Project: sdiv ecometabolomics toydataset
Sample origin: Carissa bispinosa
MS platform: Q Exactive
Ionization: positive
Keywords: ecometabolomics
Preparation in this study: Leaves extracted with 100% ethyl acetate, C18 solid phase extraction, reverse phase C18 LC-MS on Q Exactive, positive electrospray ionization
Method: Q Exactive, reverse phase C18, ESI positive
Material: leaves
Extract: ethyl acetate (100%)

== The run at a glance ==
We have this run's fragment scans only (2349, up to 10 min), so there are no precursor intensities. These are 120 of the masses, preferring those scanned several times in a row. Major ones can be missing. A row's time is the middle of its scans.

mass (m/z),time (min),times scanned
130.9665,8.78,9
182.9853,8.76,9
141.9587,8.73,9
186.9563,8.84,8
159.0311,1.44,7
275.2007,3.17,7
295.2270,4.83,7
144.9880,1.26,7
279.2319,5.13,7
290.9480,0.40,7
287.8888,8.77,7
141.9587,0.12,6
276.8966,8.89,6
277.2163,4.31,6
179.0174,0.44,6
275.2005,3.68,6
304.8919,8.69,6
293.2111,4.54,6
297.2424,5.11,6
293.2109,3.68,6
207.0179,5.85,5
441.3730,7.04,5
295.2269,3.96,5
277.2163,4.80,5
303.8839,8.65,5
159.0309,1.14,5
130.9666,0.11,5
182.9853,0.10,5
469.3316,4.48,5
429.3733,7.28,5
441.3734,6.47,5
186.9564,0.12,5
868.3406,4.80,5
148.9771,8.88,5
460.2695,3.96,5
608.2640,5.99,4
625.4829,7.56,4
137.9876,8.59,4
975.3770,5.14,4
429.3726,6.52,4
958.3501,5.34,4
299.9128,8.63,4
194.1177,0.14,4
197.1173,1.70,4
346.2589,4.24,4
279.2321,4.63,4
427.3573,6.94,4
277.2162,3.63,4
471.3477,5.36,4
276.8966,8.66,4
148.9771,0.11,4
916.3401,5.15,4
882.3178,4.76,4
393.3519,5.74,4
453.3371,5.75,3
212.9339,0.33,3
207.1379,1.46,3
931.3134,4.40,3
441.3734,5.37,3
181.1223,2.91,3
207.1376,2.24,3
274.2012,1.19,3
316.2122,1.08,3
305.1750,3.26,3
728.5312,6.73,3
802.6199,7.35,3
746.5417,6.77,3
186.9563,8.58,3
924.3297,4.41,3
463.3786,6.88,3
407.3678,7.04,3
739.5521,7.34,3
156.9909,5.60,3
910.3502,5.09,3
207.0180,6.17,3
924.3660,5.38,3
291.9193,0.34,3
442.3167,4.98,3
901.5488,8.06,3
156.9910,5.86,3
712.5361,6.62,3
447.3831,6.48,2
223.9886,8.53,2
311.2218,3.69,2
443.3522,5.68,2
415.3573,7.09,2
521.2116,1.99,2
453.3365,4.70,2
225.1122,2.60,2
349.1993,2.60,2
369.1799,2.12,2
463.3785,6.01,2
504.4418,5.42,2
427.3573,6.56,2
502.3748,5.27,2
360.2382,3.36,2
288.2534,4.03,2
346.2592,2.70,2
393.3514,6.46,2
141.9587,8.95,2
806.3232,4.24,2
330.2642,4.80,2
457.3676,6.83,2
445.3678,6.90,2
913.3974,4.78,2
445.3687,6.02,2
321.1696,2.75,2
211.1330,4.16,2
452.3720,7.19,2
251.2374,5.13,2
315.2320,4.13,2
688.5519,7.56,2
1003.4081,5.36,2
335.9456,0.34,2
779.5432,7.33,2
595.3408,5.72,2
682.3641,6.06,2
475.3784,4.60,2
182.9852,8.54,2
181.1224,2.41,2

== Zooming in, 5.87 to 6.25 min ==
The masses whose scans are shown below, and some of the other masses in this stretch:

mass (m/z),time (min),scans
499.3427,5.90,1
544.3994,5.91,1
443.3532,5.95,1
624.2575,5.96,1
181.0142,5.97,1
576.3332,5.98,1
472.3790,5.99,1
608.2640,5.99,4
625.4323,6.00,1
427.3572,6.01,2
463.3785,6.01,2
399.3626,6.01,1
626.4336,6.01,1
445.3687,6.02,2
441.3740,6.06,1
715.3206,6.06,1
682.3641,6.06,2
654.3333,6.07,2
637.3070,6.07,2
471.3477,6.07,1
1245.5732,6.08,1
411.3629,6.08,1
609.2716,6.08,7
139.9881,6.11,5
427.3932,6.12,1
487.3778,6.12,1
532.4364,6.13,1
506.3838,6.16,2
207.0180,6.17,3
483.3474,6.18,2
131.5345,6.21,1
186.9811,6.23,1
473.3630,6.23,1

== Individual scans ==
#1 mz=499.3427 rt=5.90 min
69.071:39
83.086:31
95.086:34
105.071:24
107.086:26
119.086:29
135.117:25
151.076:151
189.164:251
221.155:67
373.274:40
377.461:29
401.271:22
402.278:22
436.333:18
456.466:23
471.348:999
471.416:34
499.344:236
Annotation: Best ion formula, uncertain: C31H47O5+. (p = 0.75).
Fragment ions:
- 151.076 = C9H11O2+
- 189.164 = C14H21+
- 221.155 = C14H21O2+
- 471.348 = C30H47O4+ (CO lost)
- 499.344 = C31H47O5+ (precursor)

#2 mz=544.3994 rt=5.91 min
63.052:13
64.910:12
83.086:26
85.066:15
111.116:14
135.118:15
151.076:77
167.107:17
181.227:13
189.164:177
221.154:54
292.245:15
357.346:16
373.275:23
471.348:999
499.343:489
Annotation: Best ion formula, uncertain: C33H54NO5+. (p = 0.74).
Fragment ions:
- 151.076 = C9H11O2+
- 189.164 = C14H21+
- 221.154 = C14H21O2+
- 471.348 = C30H47O4+ (C3H7NO lost)
- 499.343 = C31H47O5+ (C2H7N lost)

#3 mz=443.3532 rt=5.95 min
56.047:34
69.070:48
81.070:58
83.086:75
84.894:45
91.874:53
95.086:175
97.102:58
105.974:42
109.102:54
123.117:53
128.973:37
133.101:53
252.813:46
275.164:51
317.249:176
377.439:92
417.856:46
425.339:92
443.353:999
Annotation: Ion formula C29H47O3+; adduct and structure open. (p = 0.96).
Fragment ions:
- 69.070 = C5H9+
- 81.070 = C6H9+
- 83.086 = C6H11+
- 95.086 = C7H11+
- 97.102 = C7H13+
- 109.102 = C8H13+
- 123.117 = C9H15+
- 133.101 = C10H13+
- 317.249 = C21H33O2+ (C8H14O lost)
- 443.353 = C29H47O3+ (precursor)
Ranked candidates for C29H46O3 [M+H]+:
- 22% 7-Oxocholesteryl acetate, CC(=O)OC1CCC2(C)C(=CC(=O)C3C2CCC2(C)C(C(C)CCCC(C)C)CCC32)C1
- 17% CC(C)CCCC(C)C1CCC2C3C(=O)C=C4CC5(CCC4(C)C3CCC12C)OCCO5
- 6% CC(C)CCCC(C)C1CCC2C3CCC4(O)CC5OC(=O)C=C5CC4(C)C3CCC12C
- 6% C=CC(O)(CCC(C)C1CCC2C3C(=O)C=C4CC(O)CCC4(C)C3CCC12C)C(C)C
- 49% not listed

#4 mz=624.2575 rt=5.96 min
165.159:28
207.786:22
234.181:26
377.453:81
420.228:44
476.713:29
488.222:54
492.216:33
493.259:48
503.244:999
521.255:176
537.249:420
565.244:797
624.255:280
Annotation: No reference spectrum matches. Candidate ion formulas, none certain: C35H39NNaO8+, score 0.17.

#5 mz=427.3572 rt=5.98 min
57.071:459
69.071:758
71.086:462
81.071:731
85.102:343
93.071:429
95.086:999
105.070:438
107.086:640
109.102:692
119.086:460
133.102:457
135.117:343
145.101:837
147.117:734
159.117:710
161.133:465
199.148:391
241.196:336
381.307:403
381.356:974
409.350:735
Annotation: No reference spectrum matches. No formula scored well. Low-mass fragments fit 161.133 C12H17+, 159.117 C12H15+, 147.117 C11H15+, 145.101 C11H13+, 135.117 C10H15+, 133.102 C10H13+, 119.086 C9H11+, 109.102 C8H13+, 107.086 C8H11+, 105.070 C8H9+, 95.086 C7H11+, 93.071 C7H9+, 85.102 C6H13+, 81.071 C6H9+, 71.086 C5H11+, 69.071 C5H9+.

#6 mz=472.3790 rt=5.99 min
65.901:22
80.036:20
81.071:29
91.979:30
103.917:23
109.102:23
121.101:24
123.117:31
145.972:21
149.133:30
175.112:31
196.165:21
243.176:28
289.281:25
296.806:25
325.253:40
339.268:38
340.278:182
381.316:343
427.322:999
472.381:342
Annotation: Best ion formula, uncertain: C30H50NO3+. (p = 0.62).
Fragment ions:
- 325.253 = C23H33O+ (C7H17NO2 lost)
- 340.278 = C24H36O+•
- 381.316 = C27H41O+ (C3H9NO2 lost)
- 427.322 = C28H43O3+ (C2H7N lost)
- 472.381 = C30H50NO3+ (precursor)

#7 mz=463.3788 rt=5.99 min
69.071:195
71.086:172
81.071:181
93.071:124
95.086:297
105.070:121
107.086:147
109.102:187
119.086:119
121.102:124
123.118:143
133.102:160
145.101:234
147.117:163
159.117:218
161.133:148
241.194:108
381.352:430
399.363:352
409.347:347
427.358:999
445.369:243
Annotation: Level 3: related to the [M+H]+ ion of cholestan-6-oxo-3,5-diol (LMST01010126), CC(C)CCCC(C)C1CCC2C3CC(=O)C4(O)CC(O)CCC4(C)C3CCC12C, with +C2H4O (+44.0262 Da). Ion C29H51O4+, neutral C29H50O4. The formula is firmer than the structure.
Fragment ions:
- 69.071 = C5H9+
- 71.086 = C5H11+
- 81.071 = C6H9+
- 93.071 = C7H9+
- 95.086 = C7H11+
- 105.070 = C8H9+
- 107.086 = C8H11+
- 109.102 = C8H13+
- 119.086 = C9H11+
- 121.102 = C9H13+
- 123.118 = C9H15+
- 133.102 = C10H13+
- 145.101 = C11H13+
- 147.117 = C11H15+
- 159.117 = C12H15+
- 161.133 = C12H17+
- 399.363 = C28H47O+ (CH2O2 + H2O lost)
- 409.347 = C29H45O+ (3 H2O lost)
- 427.358 = C29H47O2+ (2 H2O lost)
- 445.369 = C29H49O3+ (H2O lost)

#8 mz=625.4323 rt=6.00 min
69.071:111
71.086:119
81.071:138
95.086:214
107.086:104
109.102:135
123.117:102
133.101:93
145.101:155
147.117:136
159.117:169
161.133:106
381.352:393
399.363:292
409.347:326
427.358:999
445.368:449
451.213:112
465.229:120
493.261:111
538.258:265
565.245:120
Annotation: C35H61O9+; most likely C35H60O9 as [M+H]+. No structure assigned. (p = 0.91).
Fragment ions:
- 69.071 = C5H9+
- 71.086 = C5H11+
- 81.071 = C6H9+
- 95.086 = C7H11+
- 107.086 = C8H11+
- 109.102 = C8H13+
- 123.117 = C9H15+
- 133.101 = C10H13+
- 145.101 = C11H13+
- 147.117 = C11H15+
- 159.117 = C12H15+
- 161.133 = C12H17+
- 381.352 = C28H45+
- 399.363 = C28H47O+
- 427.358 = C29H47O2+ (C6H14O7 lost)
- 445.368 = C29H49O3+ (C6H12O6 lost)

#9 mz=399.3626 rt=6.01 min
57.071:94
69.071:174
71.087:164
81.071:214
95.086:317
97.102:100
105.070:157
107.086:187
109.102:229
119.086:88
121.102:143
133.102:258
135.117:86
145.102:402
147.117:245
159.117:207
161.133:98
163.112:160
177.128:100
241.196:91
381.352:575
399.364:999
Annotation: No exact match. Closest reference: 7alpha-Hydroxycholesterol, CC(C)CCCC(C)C1CCC2C3C(O)C=C4CC(O)CCC4(C)C3CCC12C ([M+H-H2O]+ 385.3465), shifted by +14.0157 (+CH2). Ion formula C28H47O+. Reads as one more CH2 (methylated form or homolog). The scaffold is a hypothesis.
Fragment ions:
- 57.071 = C4H9+
- 69.071 = C5H9+
- 71.087 = C5H11+
- 81.071 = C6H9+
- 95.086 = C7H11+
- 97.102 = C7H13+
- 105.070 = C8H9+
- 107.086 = C8H11+
- 109.102 = C8H13+
- 119.086 = C9H11+
- 121.102 = C9H13+
- 133.102 = C10H13+
- 135.117 = C10H15+
- 145.102 = C11H13+
- 147.117 = C11H15+
- 159.117 = C12H15+
- 161.133 = C12H17+
- 177.128 = C12H17O+
- 241.196 = C18H25+ (C10H22O lost)
- 381.352 = C28H45+ (H2O lost)
- 399.364 = C28H47O+ (precursor)

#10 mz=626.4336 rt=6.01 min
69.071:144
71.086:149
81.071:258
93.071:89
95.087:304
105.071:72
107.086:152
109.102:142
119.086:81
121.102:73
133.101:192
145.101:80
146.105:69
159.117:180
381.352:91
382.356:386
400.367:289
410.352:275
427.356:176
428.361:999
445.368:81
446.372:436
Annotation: Ion formula C35H61O9+; adduct and structure open. The selected precursor is its M+1 isotope peak.

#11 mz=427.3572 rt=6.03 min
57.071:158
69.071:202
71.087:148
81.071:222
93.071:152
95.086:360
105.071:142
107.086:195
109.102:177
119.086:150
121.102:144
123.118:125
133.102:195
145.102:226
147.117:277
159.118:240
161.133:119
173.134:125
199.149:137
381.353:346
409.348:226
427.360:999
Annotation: Comes out with scan 7, and together they fit one molecule, C29H50O4, as [M+H]+ there and [M+H-2H2O]+ here. The ion is then C29H47O2+.
Fragment ions:
- 57.071 = C4H9+
- 69.071 = C5H9+
- 71.087 = C5H11+
- 81.071 = C6H9+
- 93.071 = C7H9+
- 95.086 = C7H11+
- 105.071 = C8H9+
- 107.086 = C8H11+
- 109.102 = C8H13+
- 119.086 = C9H11+
- 121.102 = C9H13+
- 123.118 = C9H15+
- 133.102 = C10H13+
- 145.102 = C11H13+
- 147.117 = C11H15+
- 159.118 = C12H15+
- 161.133 = C12H17+
- 173.134 = C13H17+
- 199.149 = C15H19+
- 381.353 = C28H45+ (CH2O2 lost)
- 409.348 = C29H45O+ (H2O lost)
- 427.360 = C29H47O2+ (precursor)

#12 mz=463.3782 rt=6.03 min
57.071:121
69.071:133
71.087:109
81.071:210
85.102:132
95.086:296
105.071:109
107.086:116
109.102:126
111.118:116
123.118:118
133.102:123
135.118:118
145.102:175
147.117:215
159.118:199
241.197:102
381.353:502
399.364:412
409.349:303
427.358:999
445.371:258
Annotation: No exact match. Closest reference: cholestan-6-oxo-3,5-diol (LMST01010126), CC(C)CCCC(C)C1CCC2C3CC(=O)C4(O)CC(O)CCC4(C)C3CCC12C ([M+H]+ 419.3520), shifted by +44.0262 (+C2H4O). Likely C29H50O4, observed as [M+H]+. Treat the relationship as a lead only.
Fragment ions:
- 57.071 = C4H9+
- 69.071 = C5H9+
- 71.087 = C5H11+
- 81.071 = C6H9+
- 85.102 = C6H13+
- 95.086 = C7H11+
- 105.071 = C8H9+
- 107.086 = C8H11+
- 109.102 = C8H13+
- 111.118 = C8H15+
- 123.118 = C9H15+
- 133.102 = C10H13+
- 135.118 = C10H15+
- 145.102 = C11H13+
- 147.117 = C11H15+
- 159.118 = C12H15+
- 399.364 = C28H47O+ (CH2O2 + H2O lost)
- 409.349 = C29H45O+ (3 H2O lost)
- 427.358 = C29H47O2+ (2 H2O lost)
- 445.371 = C29H49O3+ (H2O lost)

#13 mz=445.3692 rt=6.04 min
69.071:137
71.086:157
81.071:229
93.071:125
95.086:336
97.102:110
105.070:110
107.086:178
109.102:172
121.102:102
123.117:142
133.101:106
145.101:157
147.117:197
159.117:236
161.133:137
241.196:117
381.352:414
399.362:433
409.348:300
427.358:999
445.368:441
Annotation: Elutes with scan 7, and together they fit one molecule, C29H50O4, as [M+H]+ there and [M+H-H2O]+ here. That would make the ion C29H49O3+.
Fragment ions:
- 69.071 = C5H9+
- 71.086 = C5H11+
- 81.071 = C6H9+
- 93.071 = C7H9+
- 95.086 = C7H11+
- 97.102 = C7H13+
- 105.070 = C8H9+
- 107.086 = C8H11+
- 109.102 = C8H13+
- 121.102 = C9H13+
- 123.117 = C9H15+
- 133.101 = C10H13+
- 145.101 = C11H13+
- 147.117 = C11H15+
- 159.117 = C12H15+
- 161.133 = C12H17+
- 241.196 = C18H25+
- 409.348 = C29H45O+ (2 H2O lost)
- 427.358 = C29H47O2+ (H2O lost)
- 445.368 = C29H49O3+ (precursor)

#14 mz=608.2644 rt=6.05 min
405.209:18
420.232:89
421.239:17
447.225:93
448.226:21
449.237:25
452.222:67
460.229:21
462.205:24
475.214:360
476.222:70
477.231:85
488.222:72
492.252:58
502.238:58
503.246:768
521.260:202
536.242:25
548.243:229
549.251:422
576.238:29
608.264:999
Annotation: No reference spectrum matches. Candidate ion formulas, none certain: C37H38NO7+, score 0.43. Neutral losses: C2H4O2 to 548.243.

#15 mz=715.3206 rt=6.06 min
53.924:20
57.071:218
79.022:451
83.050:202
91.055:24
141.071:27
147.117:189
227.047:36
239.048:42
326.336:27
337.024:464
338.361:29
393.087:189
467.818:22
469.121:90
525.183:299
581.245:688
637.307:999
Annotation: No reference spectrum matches. No formula scored well. Low-mass fragments fit 147.117 C11H15+, 83.050 C5H7O+.

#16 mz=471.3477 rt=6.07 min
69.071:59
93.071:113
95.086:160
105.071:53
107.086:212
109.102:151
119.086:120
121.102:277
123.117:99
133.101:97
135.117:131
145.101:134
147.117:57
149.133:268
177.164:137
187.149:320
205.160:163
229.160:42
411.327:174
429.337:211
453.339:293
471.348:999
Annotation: Ion formula C30H47O4+; adduct and structure open. (p = 1.00).
Fragment ions:
- 69.071 = C5H9+
- 93.071 = C7H9+
- 95.086 = C7H11+
- 105.071 = C8H9+
- 107.086 = C8H11+
- 109.102 = C8H13+
- 119.086 = C9H11+
- 121.102 = C9H13+
- 123.117 = C9H15+
- 133.101 = C10H13+
- 135.117 = C10H15+
- 145.101 = C11H13+
- 147.117 = C11H15+
- 149.133 = C11H17+
- 177.164 = C13H21+
- 187.149 = C14H19+
- 205.160 = C14H21O+
- 229.160 = C16H21O+
- 411.327 = C28H43O2+ (C2H4O2 lost)
- 429.337 = C28H45O3+ (C2H2O lost)
- 453.339 = C30H45O3+ (H2O lost)
- 471.348 = C30H47O4+ (precursor)
Ranked candidates for C30H46O4 [M+H]+:
- 10% enoxolone, CC1(C(=O)O)CCC2(C)CCC3(C)C(=CC(=O)C4C5(C)CCC(O)C(C)(C)C5CCC43C)C2C1
- 5% CC1CCCC2(C)C1CCC1(C)C2C(=O)C=C2C3C(CO)C(C)(C(=O)O)CCC3(C)CCC21C
- 4% CC(=O)C1=C2CCC3C4(C)CCC(O)C(C)(C)C4CCC3(C)C2(C)CCC12CCC(C)OC2=O
- 81% not listed

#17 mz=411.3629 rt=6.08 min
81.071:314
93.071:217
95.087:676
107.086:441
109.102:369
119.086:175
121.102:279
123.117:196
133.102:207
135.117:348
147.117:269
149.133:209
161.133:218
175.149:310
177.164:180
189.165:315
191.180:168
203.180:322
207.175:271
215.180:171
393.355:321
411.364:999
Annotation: Ion formula C29H47O+; adduct and structure open. (p = 1.00). Class: Prenol lipids.
Fragment ions:
- 81.071 = C6H9+
- 93.071 = C7H9+
- 95.087 = C7H11+
- 107.086 = C8H11+
- 109.102 = C8H13+
- 119.086 = C9H11+
- 121.102 = C9H13+
- 123.117 = C9H15+
- 133.102 = C10H13+
- 135.117 = C10H15+
- 147.117 = C11H15+
- 149.133 = C11H17+
- 161.133 = C12H17+
- 175.149 = C13H19+
- 177.164 = C13H21+
- 189.165 = C14H21+
- 191.180 = C14H23+
- 203.180 = C15H23+
- 207.175 = C14H23O+
- 215.180 = C16H23+ (C13H24O lost)
- 393.355 = C29H45+ (H2O lost)
- 411.364 = C29H47O+ (precursor)

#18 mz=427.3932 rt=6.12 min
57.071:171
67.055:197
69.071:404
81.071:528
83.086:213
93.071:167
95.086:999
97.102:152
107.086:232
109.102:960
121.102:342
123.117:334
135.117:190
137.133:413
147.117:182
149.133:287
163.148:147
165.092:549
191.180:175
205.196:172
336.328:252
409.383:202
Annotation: Ion formula C30H51O+; adduct and structure open. Another ion of the same compound would help confirm this. (p = 0.95).
Fragment ions:
- 57.071 = C4H9+
- 67.055 = C5H7+
- 69.071 = C5H9+
- 81.071 = C6H9+
- 83.086 = C6H11+
- 93.071 = C7H9+
- 95.086 = C7H11+
- 97.102 = C7H13+
- 107.086 = C8H11+
- 109.102 = C8H13+
- 121.102 = C9H13+
- 123.117 = C9H15+
- 135.117 = C10H15+
- 137.133 = C10H17+
- 147.117 = C11H15+
- 149.133 = C11H17+
- 163.148 = C12H19+
- 191.180 = C14H23+
- 205.196 = C15H25+
- 409.383 = C30H49+ (H2O lost)

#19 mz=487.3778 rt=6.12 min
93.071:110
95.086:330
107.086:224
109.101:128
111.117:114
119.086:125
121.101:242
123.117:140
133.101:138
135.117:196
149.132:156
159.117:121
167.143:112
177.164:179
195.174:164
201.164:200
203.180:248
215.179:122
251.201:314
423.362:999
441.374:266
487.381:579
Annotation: Ion formula C31H51O4+; adduct and structure open. (p = 0.97). Class: Prenol lipids.
Fragment ions:
- 93.071 = C7H9+
- 95.086 = C7H11+
- 107.086 = C8H11+
- 109.101 = C8H13+
- 111.117 = C8H15+
- 119.086 = C9H11+
- 121.101 = C9H13+
- 123.117 = C9H15+
- 133.101 = C10H13+
- 135.117 = C10H15+
- 149.132 = C11H17+
- 159.117 = C12H15+
- 167.143 = C11H19O+
- 177.164 = C13H21+
- 195.174 = C13H23O+
- 201.164 = C15H21+
- 203.180 = C15H23+
- 215.179 = C16H23+
- 251.201 = C16H27O2+
- 423.362 = C30H47O+ (CH2O2 + H2O lost)
- 441.374 = C30H49O2+ (CH2O2 lost)
- 487.381 = C31H51O4+ (precursor)

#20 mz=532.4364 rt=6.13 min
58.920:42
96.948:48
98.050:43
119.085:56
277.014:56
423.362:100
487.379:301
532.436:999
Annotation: Best ion formula, uncertain: C33H58NO4+. (p = 0.60).
Fragment ions:
- 119.085 = C9H11+
- 423.362 = C30H47O+
- 487.379 = C31H51O4+ (C2H7N lost)
- 532.436 = C33H58NO4+ (precursor)
Ranked candidates for C33H54O4 [M+NH4]+:
- 11% COC(C)(C)C(=O)CCC(C)C1CCC2(C)C3CCC4C(C)(C)C(OC(C)=O)CCC45CC35CCC12C
- 89% not listed

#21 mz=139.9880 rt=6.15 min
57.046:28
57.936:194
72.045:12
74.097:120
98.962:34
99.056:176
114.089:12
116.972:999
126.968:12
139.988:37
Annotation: Likely inorganic or metal-containing ion. This scan alone may not settle the call. (p = 0.78)

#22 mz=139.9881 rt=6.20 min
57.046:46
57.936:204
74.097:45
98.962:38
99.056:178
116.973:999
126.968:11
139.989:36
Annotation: Likely inorganic or metal-containing ion. This scan alone may not settle the call. (p = 0.78)

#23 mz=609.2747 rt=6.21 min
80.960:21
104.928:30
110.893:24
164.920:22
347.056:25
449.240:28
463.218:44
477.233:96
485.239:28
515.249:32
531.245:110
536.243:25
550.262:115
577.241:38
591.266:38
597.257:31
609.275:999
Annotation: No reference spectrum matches. Candidate ion formulas, none certain: C32H41N4O6S+, score 0.16. Neutral losses: H2O to 591.266, C5H8O4 to 477.233, C6H10O4 to 463.218.

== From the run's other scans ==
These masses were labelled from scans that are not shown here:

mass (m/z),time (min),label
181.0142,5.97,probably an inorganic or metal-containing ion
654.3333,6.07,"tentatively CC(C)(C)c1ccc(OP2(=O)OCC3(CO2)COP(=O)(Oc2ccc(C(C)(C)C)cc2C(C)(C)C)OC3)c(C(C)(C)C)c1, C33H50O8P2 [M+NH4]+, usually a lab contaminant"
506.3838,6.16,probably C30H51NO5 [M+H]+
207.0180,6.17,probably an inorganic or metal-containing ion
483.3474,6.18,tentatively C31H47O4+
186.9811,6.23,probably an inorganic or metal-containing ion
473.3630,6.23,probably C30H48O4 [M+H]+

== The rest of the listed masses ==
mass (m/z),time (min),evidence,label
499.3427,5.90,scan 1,tentatively C31H47O5+
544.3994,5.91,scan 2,tentatively C33H54NO5+
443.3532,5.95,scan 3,C29H47O3+
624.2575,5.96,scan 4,unassigned
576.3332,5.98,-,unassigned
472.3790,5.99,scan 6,tentatively C30H50NO3+
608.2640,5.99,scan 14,unassigned
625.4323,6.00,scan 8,probably C35H60O9 [M+H]+
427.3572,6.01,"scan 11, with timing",probably [M+H-2H2O]+ of the molecule that gives 463.3785 (C29H50O4)
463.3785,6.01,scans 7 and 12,probably C29H50O4 [M+H]+
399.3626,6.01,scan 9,C28H47O+
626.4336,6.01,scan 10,perhaps an isotope peak of C35H61O9+
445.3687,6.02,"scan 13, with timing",probably [M+H-H2O]+ of the molecule that gives 463.3785 (C29H50O4)
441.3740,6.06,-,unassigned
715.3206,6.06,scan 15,unassigned
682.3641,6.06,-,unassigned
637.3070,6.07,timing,"probably [M+H]+ of the molecule that gives 654.3333 (C33H50O8P2), usually a lab contaminant"
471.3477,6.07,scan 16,C30H47O4+
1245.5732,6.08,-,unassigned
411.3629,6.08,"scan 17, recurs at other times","C29H47O+ (perhaps background, or a peak's tail)"
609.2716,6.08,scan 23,unassigned
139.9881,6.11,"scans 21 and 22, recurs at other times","probably an inorganic or metal-containing ion (perhaps background, or a peak's tail)"
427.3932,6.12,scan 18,probably C30H51O+
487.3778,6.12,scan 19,C31H51O4+
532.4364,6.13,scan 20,tentatively C33H58NO4+
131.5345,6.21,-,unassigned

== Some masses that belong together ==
- At 6.01 min, 3 masses probably come from one molecule, C29H50O4: 463.3785 [M+H]+, 445.3687 [M+H-H2O]+ and 427.3572 [M+H-2H2O]+.
- At 6.07 min, 2 masses probably come from one molecule, tentatively CC(C)(C)c1ccc(OP2(=O)OCC3(CO2)COP(=O)(Oc2ccc(C(C)(C)C)cc2C(C)(C)C)OC3)c(C(C)(C)C)c1 (C33H50O8P2), usually a lab contaminant: 654.3333 [M+NH4]+ and 637.3070 [M+H]+.